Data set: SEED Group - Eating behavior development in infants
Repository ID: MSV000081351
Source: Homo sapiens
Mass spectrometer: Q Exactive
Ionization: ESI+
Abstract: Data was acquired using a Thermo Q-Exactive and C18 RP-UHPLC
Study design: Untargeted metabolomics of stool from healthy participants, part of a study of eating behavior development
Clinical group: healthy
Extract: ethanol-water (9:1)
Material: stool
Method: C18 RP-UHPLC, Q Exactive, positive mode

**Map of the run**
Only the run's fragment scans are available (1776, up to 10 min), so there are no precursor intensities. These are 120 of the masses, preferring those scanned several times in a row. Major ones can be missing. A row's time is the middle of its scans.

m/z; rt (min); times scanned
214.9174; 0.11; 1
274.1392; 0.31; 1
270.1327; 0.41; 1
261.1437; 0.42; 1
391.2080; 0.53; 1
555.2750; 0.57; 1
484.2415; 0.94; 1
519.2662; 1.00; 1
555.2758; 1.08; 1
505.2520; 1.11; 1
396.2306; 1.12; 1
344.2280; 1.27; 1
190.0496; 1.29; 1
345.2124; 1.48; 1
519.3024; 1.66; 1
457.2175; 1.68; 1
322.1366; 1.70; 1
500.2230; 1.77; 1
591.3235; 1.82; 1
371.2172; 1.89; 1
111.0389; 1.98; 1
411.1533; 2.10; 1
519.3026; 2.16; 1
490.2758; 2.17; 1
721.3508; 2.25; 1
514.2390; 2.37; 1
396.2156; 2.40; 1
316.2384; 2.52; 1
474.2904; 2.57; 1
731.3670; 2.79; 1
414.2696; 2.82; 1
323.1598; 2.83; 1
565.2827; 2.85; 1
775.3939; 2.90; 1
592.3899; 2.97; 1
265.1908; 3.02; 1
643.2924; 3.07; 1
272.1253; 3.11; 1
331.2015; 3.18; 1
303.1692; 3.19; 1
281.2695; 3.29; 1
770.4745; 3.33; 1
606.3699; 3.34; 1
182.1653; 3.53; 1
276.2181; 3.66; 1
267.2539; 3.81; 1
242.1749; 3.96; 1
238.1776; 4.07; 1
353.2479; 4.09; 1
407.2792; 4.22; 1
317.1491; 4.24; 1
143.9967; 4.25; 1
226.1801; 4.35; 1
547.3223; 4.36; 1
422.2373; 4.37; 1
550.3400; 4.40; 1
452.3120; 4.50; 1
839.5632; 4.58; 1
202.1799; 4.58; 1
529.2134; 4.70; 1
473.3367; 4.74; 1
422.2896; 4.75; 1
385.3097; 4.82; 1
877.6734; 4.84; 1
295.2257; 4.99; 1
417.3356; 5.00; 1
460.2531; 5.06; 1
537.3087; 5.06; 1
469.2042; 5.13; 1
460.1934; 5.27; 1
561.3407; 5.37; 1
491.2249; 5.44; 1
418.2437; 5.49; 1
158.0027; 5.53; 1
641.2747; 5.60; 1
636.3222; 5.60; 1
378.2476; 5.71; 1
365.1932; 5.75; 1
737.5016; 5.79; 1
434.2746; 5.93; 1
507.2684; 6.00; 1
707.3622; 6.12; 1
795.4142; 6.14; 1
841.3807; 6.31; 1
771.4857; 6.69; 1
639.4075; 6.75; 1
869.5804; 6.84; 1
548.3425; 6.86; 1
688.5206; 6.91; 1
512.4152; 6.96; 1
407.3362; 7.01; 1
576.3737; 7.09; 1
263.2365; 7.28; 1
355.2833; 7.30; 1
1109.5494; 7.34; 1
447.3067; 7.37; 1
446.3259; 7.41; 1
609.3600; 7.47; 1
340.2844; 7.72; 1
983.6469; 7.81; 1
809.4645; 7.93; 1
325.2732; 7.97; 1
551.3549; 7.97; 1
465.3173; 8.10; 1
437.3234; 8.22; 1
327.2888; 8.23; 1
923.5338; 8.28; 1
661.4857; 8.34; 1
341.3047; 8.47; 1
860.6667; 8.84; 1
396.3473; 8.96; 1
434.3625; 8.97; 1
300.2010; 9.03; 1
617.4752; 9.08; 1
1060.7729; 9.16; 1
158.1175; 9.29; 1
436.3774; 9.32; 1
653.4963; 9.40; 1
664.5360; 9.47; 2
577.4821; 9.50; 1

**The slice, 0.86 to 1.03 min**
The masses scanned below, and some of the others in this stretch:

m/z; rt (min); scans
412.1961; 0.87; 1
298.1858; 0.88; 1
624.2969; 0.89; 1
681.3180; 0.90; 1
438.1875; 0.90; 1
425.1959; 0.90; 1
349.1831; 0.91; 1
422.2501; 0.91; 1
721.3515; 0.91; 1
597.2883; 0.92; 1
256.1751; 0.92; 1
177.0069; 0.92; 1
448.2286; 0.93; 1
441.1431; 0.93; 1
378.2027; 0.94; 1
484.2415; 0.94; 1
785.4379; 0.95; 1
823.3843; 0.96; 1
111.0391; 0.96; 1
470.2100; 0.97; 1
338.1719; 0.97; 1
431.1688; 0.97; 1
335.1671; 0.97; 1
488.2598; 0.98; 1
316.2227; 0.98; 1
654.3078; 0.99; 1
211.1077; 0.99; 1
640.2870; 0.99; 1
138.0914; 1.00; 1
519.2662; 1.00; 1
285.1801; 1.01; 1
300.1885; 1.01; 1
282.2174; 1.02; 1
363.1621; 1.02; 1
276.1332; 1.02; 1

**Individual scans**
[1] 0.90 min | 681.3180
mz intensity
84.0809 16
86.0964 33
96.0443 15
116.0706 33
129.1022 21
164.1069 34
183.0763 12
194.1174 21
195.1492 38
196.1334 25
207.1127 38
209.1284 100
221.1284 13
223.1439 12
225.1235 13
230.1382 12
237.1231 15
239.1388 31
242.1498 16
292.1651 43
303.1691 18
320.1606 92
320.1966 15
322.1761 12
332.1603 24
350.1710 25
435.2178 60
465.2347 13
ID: Formula candidates: C28H49N4O15+, score 0.09. Fragments with one fitting formula: 129.1022 C6H13N2O+, 116.0706 C5H10NO2+, 96.0443 C5H6NO+, 86.0964 C5H12N+, 84.0809 C5H10N+.

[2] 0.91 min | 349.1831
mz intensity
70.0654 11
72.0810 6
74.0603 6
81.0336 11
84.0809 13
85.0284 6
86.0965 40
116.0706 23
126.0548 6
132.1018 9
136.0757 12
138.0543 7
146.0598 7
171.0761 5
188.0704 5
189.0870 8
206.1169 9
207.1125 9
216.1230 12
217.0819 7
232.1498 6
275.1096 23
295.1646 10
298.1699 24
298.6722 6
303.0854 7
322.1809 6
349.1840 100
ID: Fragments with one fitting formula: 171.0761 C7H11N2O3+, 136.0757 C8H10NO+, 116.0706 C5H10NO2+, 86.0965 C5H12N+, 85.0284 C4H5O2+, 84.0809 C5H10N+, 81.0336 C5H5O+, 74.0603 C3H8NO+, 72.0810 C4H10N+, 70.0654 C4H8N+.

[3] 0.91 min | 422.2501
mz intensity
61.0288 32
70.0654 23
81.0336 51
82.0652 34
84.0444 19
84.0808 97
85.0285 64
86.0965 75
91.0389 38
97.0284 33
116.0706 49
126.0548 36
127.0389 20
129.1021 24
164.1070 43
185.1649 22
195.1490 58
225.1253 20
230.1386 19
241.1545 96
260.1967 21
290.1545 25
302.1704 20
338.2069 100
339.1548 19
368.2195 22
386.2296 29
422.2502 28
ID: Ion C18H36N3O8+, likely [M+H]+ of C18H35N3O8; structure open. Class: Carboxylic acids and derivatives.
Peak formulas, by exact mass: 422.2502 = C18H36N3O8+ precursor | 386.2296 = C18H32N3O6+ | 368.2195 = C18H30N3O5+ | 338.2069 = C17H28N3O4+ | 302.1704 = C13H24N3O5+ | 260.1967 = C12H26N3O3+ | 241.1545 = C12H21N2O3+ | 230.1386 = C11H20NO4+ | 225.1253 = C14H15N3+• | 195.1490 = C11H19N2O+ | 185.1649 = C10H21N2O+ | 164.1070 = C10H14NO+ | 129.1021 = C6H13N2O+ | 127.0389 = C6H7O3+ | 126.0548 = C6H8NO2+ | 116.0706 = C5H10NO2+ | 97.0284 = C5H5O2+ | 91.0389 = C3H7O3+ | 86.0965 = C5H12N+ | 85.0285 = C4H5O2+ | 84.0808 = C5H10N+ | 84.0444 = C4H6NO+ | 82.0652 = C5H8N+ | 81.0336 = C5H5O+ | 70.0654 = C4H8N+ | 61.0288 = C2H5O2+

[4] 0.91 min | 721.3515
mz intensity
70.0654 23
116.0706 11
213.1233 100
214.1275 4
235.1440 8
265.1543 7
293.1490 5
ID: Fragments with one fitting formula: 116.0706 C5H10NO2+, 70.0654 C4H8N+.

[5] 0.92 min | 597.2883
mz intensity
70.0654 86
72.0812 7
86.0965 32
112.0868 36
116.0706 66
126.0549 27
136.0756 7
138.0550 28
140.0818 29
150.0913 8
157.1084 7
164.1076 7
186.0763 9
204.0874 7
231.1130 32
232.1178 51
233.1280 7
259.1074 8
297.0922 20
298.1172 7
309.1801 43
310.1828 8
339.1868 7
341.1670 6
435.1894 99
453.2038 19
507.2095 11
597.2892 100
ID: Fragments with one fitting formula: 164.1076 C10H14NO+, 157.1084 C6H13N4O+, 150.0913 C9H12NO+, 140.0818 C6H10N3O+, 138.0550 C7H8NO2+, 126.0549 C6H8NO2+, 116.0706 C5H10NO2+, 112.0868 C5H10N3+, 86.0965 C5H12N+, 72.0812 C4H10N+, 70.0654 C4H8N+.

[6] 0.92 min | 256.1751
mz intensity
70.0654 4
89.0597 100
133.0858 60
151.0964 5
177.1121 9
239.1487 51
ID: Likely pentaethylene glycol, OCCOCCOCCOCCOCCO or a close isomer (C10H22O6, [M+NH4]+).
Ranked candidates for C10H22O6 [M+NH4]+: pentaethylene glycol, OCCOCCOCCOCCOCCO: 46% | not listed: 54%
Peak formulas, by exact mass: 239.1487 = C10H23O6+ | 177.1121 = C8H17O4+ | 151.0964 = C6H15O4+ | 133.0858 = C6H13O3+ | 89.0597 = C4H9O2+

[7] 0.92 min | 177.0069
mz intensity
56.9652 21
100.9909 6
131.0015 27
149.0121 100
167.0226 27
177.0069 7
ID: Probably not a sample metabolite as such: calcium adduct ion, CaC4H9O5+.

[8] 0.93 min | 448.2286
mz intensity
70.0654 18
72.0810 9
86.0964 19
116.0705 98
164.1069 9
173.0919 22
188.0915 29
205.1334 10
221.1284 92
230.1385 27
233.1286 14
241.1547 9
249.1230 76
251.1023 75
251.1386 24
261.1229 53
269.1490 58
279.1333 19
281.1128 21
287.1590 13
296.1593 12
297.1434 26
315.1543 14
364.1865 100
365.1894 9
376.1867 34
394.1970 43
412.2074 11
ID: Ion C19H34N3O9+, likely [M+H]+ of C19H33N3O9; structure open.
Ranked candidates for C19H33N3O9 [M+H]+: CC(C)CC(NC(=O)CNCC(=O)C(O)C(O)C(O)CO)C(=O)N1CCCC1C(=O)O (in silico): 12% | CCC(C)C(NC(=O)CNCC(=O)C(O)C(O)C(O)CO)C(=O)N1CCCC1C(=O)O (in silico): 5% | not listed: 83%
Peak formulas, by exact mass: 412.2074 = C19H30N3O7+ | 394.1970 = C19H28N3O6+ | 376.1867 = C19H26N3O5+ | 364.1865 = C18H26N3O5+ | 315.1543 = C14H23N2O6+ | 297.1434 = C14H21N2O5+ | 296.1593 = C14H22N3O4+ | 287.1590 = C13H23N2O5+ | 269.1490 = C13H21N2O4+ | 251.1386 = C13H19N2O3+ | 241.1547 = C12H21N2O3+ | 233.1286 = C13H17N2O2+ | 230.1385 = C11H20NO4+ | 221.1284 = C12H17N2O2+ | 205.1334 = C12H17N2O+ | 188.0915 = C8H14NO4+ | 173.0919 = C7H13N2O3+ | 164.1069 = C10H14NO+ | 116.0705 = C5H10NO2+ | 86.0964 = C5H12N+ | 72.0810 = C4H10N+ | 70.0654 = C4H8N+

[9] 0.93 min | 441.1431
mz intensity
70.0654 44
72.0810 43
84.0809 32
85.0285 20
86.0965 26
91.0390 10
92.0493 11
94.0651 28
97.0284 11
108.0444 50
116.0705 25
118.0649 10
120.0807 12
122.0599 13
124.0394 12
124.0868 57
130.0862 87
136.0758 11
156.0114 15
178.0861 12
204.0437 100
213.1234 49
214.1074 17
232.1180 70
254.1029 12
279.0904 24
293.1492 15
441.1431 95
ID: Likely Cc1cc(C)nc(NS(=O)(=O)c2ccc(NC3OC(CO)C(O)C(O)C3O)cc2)n1 (C18H24N4O7S, [M+H]+).
Ranked candidates for C18H24N4O7S [M+H]+: Cc1cc(C)nc(NS(=O)(=O)c2ccc(NC3OC(CO)C(O)C(O)C3O)cc2)n1: 71% | not listed: 29%
Peak formulas, by exact mass: 441.1431 = C18H25N4O7S+ precursor | 293.1492 = C15H21N2O4+ | 279.0904 = C12H15N4O2S+ (*Nc1ccc(S(=O)(=O)Nc2nc(C)cc(C)n2)cc1) | 254.1029 = C12H16NO5+ (*c1ccc(NC2OC(CO)C(O)C(O)C2O)cc1) | 232.1180 = C10H18NO5+ | 214.1074 = C10H16NO4+ | 213.1234 = C10H17N2O3+ | 178.0861 = C10H12NO2+ | 156.0114 = C6H6NO2S+ | 136.0758 = C8H10NO+ | 130.0862 = C6H12NO2+ | 124.0868 = C6H10N3+ (*Nc1nc(C)cc(C)n1) | 124.0394 = C6H6NO2+ | 122.0599 = C7H8NO+ | 120.0807 = C8H10N+ | 118.0649 = C8H8N+ | 116.0705 = C5H10NO2+ | 108.0444 = C6H6NO+ | 97.0284 = C5H5O2+ | 94.0651 = C6H8N+ | 92.0493 = C6H6N+ | 91.0390 = C3H7O3+ | 86.0965 = C5H12N+ | 85.0285 = C4H5O2+ | 84.0809 = C5H10N+ | 72.0810 = C4H10N+ | 70.0654 = C4H8N+

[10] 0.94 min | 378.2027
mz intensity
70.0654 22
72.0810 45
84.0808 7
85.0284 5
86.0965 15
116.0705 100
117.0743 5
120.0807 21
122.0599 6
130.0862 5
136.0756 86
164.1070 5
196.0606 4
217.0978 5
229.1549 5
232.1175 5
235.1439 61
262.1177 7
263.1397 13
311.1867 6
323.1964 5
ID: Ion C19H28N3O5+, likely [M+H]+ of C19H27N3O5; structure open.
Ranked candidates for C19H27N3O5 [M+H]+: Val-Tyr-Pro, CC(C)C(N)C(=O)NC(Cc1ccc(O)cc1)C(=O)N1CCCC1C(=O)O: 27% | Tyr-Val-Pro, CC(C)C(NC(=O)C(N)Cc1ccc(O)cc1)C(=O)N1CCCC1C(=O)O: 20% | not listed: 53%
Peak formulas, by exact mass: 323.1964 = C17H27N2O4+ | 311.1867 = C17H27O5+ | 263.1397 = C14H19N2O3+ | 262.1177 = C13H16N3O3+ | 235.1439 = C13H19N2O2+ | 232.1175 = C10H18NO5+ | 229.1549 = C11H21N2O3+ | 217.0978 = C12H13N2O2+ | 196.0606 = C9H10NO4+ | 164.1070 = C10H14NO+ | 136.0756 = C8H10NO+ | 130.0862 = C6H12NO2+ | 122.0599 = C7H8NO+ | 120.0807 = C8H10N+ | 116.0705 = C5H10NO2+ | 86.0965 = C5H12N+ | 85.0284 = C4H5O2+ | 84.0808 = C5H10N+ | 72.0810 = C4H10N+ | 70.0654 = C4H8N+

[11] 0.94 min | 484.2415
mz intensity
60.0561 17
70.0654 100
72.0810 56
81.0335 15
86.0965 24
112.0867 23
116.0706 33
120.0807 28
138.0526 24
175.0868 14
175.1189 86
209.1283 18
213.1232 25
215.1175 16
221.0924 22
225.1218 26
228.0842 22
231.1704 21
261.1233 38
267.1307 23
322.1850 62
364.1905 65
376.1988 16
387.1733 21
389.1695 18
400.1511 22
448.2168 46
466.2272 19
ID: Fragments with one fitting formula: 120.0807 C8H10N+, 116.0706 C5H10NO2+, 112.0867 C5H10N3+, 86.0965 C5H12N+, 81.0335 C5H5O+, 72.0810 C4H10N+, 70.0654 C4H8N+.

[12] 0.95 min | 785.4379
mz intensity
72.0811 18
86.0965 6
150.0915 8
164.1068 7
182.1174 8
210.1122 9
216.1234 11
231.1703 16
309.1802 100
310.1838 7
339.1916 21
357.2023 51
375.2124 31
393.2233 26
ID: Fragments with one fitting formula: 150.0915 C9H12NO+, 86.0965 C5H12N+, 72.0811 C4H10N+.

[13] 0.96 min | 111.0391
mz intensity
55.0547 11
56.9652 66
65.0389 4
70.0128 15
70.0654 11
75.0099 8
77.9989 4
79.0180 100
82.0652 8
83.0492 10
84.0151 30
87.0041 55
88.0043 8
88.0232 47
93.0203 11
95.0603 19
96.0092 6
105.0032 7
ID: Unassigned.

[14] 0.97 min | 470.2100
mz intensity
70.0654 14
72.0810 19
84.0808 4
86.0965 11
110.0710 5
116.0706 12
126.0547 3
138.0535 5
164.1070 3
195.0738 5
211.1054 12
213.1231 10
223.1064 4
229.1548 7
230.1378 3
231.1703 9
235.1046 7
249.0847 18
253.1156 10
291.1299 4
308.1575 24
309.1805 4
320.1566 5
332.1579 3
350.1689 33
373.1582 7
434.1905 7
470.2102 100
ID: Elutes with scan 8, and together they fit one molecule, C19H33N3O9, as [M+H]+ there and [M+Na]+ here. The ion is then C19H33N3NaO9+.
Peak formulas, by exact mass: 470.2102 = C19H33N3NaO9+ precursor | 373.1582 = C14H26N2NaO8+ | 350.1689 = C15H25N3NaO5+ | 332.1579 = C15H23N3NaO4+ | 320.1566 = C14H23N3NaO4+ | 309.1805 = C16H25N2O4+ | 308.1575 = C13H23N3NaO4+ | 253.1156 = C10H18N2NaO4+ | 249.0847 = C10H14N2NaO4+ | 235.1046 = C10H16N2NaO3+ | 231.1703 = C11H23N2O3+ | 230.1378 = C11H20NO4+ | 229.1548 = C11H21N2O3+ | 223.1064 = C9H16N2NaO3+ | 213.1231 = C10H17N2O3+ | 211.1054 = C8H16N2NaO3+ | 195.0738 = C7H12N2NaO3+ | 164.1070 = C10H14NO+ | 138.0535 = C5H9NNaO2+ | 126.0547 = C6H8NO2+ | 116.0706 = C5H10NO2+ | 110.0710 = C5H8N3+ | 86.0965 = C5H12N+ | 84.0808 = C5H10N+ | 72.0810 = C4H10N+ | 70.0654 = C4H8N+

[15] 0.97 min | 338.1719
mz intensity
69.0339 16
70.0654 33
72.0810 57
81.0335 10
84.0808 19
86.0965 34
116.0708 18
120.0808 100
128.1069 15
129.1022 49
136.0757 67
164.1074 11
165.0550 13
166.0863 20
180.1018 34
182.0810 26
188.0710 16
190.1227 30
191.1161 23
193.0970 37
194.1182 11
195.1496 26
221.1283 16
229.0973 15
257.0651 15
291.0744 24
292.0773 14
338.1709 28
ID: Ion C16H24N3O5+, likely [M+H]+ of C16H23N3O5; structure open. This scan alone may not settle the call.
Peak formulas, by exact mass: 338.1709 = C16H24N3O5+ precursor | 229.0973 = C13H13N2O2+ | 221.1283 = C12H17N2O2+ | 195.1496 = C11H19N2O+ | 194.1182 = C11H16NO2+ | 193.0970 = C10H13N2O2+ | 190.1227 = C12H16NO+ | 188.0710 = C11H10NO2+ | 182.0810 = C9H12NO3+ | 180.1018 = C10H14NO2+ | 166.0863 = C9H12NO2+ | 165.0550 = C9H9O3+ | 164.1074 = C10H14NO+ | 136.0757 = C8H10NO+ | 129.1022 = C6H13N2O+ | 128.1069 = C7H14NO+ | 120.0808 = C8H10N+ | 116.0708 = C5H10NO2+ | 86.0965 = C5H12N+ | 84.0808 = C5H10N+ | 81.0335 = C5H5O+ | 72.0810 = C4H10N+ | 70.0654 = C4H8N+ | 69.0339 = C4H5O+

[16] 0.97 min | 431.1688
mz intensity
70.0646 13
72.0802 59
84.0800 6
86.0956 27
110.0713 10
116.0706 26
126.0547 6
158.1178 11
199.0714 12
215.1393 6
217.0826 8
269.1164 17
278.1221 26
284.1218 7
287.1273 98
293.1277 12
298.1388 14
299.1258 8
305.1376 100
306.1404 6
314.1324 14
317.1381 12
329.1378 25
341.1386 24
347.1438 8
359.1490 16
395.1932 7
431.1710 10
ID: Best ion formula, uncertain: C22H24N4NaO4+. Another ion of the same compound would help confirm this.
Peak formulas, by exact mass: 431.1710 = C22H24N4NaO4+ precursor | 329.1378 = C18H18N4NaO+ | 305.1376 = C16H18N4NaO+ | 298.1388 = C14H19N4NaO2+• | 293.1277 = C18H17N2O2+ | 269.1164 = C17H17O3+ | 217.0826 = C11H14NaO3+ | 215.1393 = C10H19N2O3+ | 199.0714 = C8H11N2O4+ | 158.1178 = C8H16NO2+ | 126.0547 = C6H8NO2+ | 116.0706 = C5H10NO2+ | 110.0713 = C5H8N3+ | 86.0956 = C5H12N+ | 84.0800 = C5H10N+ | 72.0802 = C4H10N+ | 70.0646 = C4H8N+

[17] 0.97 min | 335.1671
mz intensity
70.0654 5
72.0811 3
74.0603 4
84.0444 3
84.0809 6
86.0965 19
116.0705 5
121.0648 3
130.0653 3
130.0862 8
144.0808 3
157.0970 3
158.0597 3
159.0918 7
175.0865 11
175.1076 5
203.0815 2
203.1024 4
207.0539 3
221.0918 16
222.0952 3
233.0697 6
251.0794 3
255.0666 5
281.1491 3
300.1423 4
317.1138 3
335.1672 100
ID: Fragments with one fitting formula: 130.0653 C9H8N+, 121.0648 C8H9O+, 116.0705 C5H10NO2+, 86.0965 C5H12N+, 84.0809 C5H10N+, 84.0444 C4H6NO+, 74.0603 C3H8NO+, 72.0811 C4H10N+, 70.0654 C4H8N+.

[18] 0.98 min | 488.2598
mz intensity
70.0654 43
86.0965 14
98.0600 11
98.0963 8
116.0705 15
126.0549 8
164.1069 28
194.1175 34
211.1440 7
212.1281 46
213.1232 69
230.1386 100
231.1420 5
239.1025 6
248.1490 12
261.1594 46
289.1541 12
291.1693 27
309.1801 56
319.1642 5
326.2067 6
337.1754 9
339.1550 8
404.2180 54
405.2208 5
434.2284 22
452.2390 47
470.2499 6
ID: Ion C22H38N3O9+, likely [M+H]+ of C22H37N3O9; structure open.
Ranked candidates for C22H37N3O9 [M+H]+: CC(C)CC(NCC(=O)C(O)C(O)C(O)CO)C(=O)N1CCCC1C(=O)N1CCCC1C(=O)O (in silico): 9% | CCC(C)C(NCC(=O)C(O)C(O)C(O)CO)C(=O)N1CCCC1C(=O)N1CCCC1C(=O)O (in silico): 5% | not listed: 86%
Peak formulas, by exact mass: 470.2499 = C22H36N3O8+ | 452.2390 = C22H34N3O7+ | 434.2284 = C22H32N3O6+ | 404.2180 = C21H30N3O5+ | 339.1550 = C16H23N2O6+ | 337.1754 = C17H25N2O5+ | 326.2067 = C16H28N3O4+ | 309.1801 = C16H25N2O4+ | 291.1693 = C16H23N2O3+ | 261.1594 = C15H21N2O2+ | 248.1490 = C11H22NO5+ | 239.1025 = C11H15N2O4+ | 230.1386 = C11H20NO4+ | 213.1232 = C10H17N2O3+ | 212.1281 = C11H18NO3+ | 211.1440 = C11H19N2O2+ | 194.1175 = C11H16NO2+ | 164.1069 = C10H14NO+ | 126.0549 = C6H8NO2+ | 116.0705 = C5H10NO2+ | 98.0963 = C6H12N+ | 98.0600 = C5H8NO+ | 86.0965 = C5H12N+ | 70.0654 = C4H8N+

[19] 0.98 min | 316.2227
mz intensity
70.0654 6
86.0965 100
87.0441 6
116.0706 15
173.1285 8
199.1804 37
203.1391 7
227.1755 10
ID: Ion C15H30N3O4+, likely [M+H]+ of C15H29N3O4; structure open.
Peak formulas, by exact mass: 227.1755 = C12H23N2O2+ | 203.1391 = C9H19N2O3+ | 199.1804 = C11H23N2O+ | 173.1285 = C8H17N2O2+ | 116.0706 = C5H10NO2+ | 87.0441 = C4H7O2+ | 86.0965 = C5H12N+ | 70.0654 = C4H8N+

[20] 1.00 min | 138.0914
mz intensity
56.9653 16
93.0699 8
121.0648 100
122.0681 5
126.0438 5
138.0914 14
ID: The ion is C8H12NO+.
Peak formulas, by exact mass: 138.0914 = C8H12NO+ precursor | 121.0648 = C8H9O+ | 93.0699 = C7H9+

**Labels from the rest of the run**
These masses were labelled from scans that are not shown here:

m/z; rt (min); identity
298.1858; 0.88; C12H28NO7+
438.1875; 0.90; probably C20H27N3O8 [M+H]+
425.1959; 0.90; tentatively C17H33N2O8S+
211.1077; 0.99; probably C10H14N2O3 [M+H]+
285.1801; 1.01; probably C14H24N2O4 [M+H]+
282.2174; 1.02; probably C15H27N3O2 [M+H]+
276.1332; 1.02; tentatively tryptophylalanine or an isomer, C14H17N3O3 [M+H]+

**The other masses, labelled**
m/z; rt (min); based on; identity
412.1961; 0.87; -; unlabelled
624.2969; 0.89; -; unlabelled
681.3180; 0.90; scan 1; unlabelled
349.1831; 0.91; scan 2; unlabelled
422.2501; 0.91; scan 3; probably C18H35N3O8 [M+H]+
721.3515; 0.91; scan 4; unlabelled
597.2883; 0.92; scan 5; unlabelled
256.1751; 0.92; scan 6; likely pentaethylene glycol or an isomer, C10H22O6 [M+NH4]+, usually a lab contaminant
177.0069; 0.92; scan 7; probably a calcium adduct ion
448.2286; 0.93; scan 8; probably C19H33N3O9 [M+H]+
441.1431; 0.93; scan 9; likely Cc1cc(C)nc(NS(=O)(=O)c2ccc(NC3OC(CO)C(O)C(O)C3O)cc2)n1, C18H24N4O7S [M+H]+
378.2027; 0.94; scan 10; probably C19H27N3O5 [M+H]+
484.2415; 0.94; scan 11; unlabelled
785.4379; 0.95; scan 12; unlabelled
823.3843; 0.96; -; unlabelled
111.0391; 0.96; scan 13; unlabelled
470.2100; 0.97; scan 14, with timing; probably [M+Na]+ of the molecule that gives 448.2286 (C19H33N3O9)
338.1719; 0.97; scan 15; probably C16H23N3O5 [M+H]+
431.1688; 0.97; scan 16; tentatively C22H24N4NaO4+
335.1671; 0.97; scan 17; unlabelled
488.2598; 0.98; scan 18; probably C22H37N3O9 [M+H]+
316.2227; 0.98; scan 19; probably C15H29N3O4 [M+H]+
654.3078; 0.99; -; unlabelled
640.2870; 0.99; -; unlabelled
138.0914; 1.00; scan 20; C8H12NO+
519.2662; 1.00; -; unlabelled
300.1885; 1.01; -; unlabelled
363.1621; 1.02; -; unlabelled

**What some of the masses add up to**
- At 0.93 min, 2 masses probably come from one molecule, C19H33N3O9: 448.2286 [M+H]+ and 470.2100 [M+Na]+.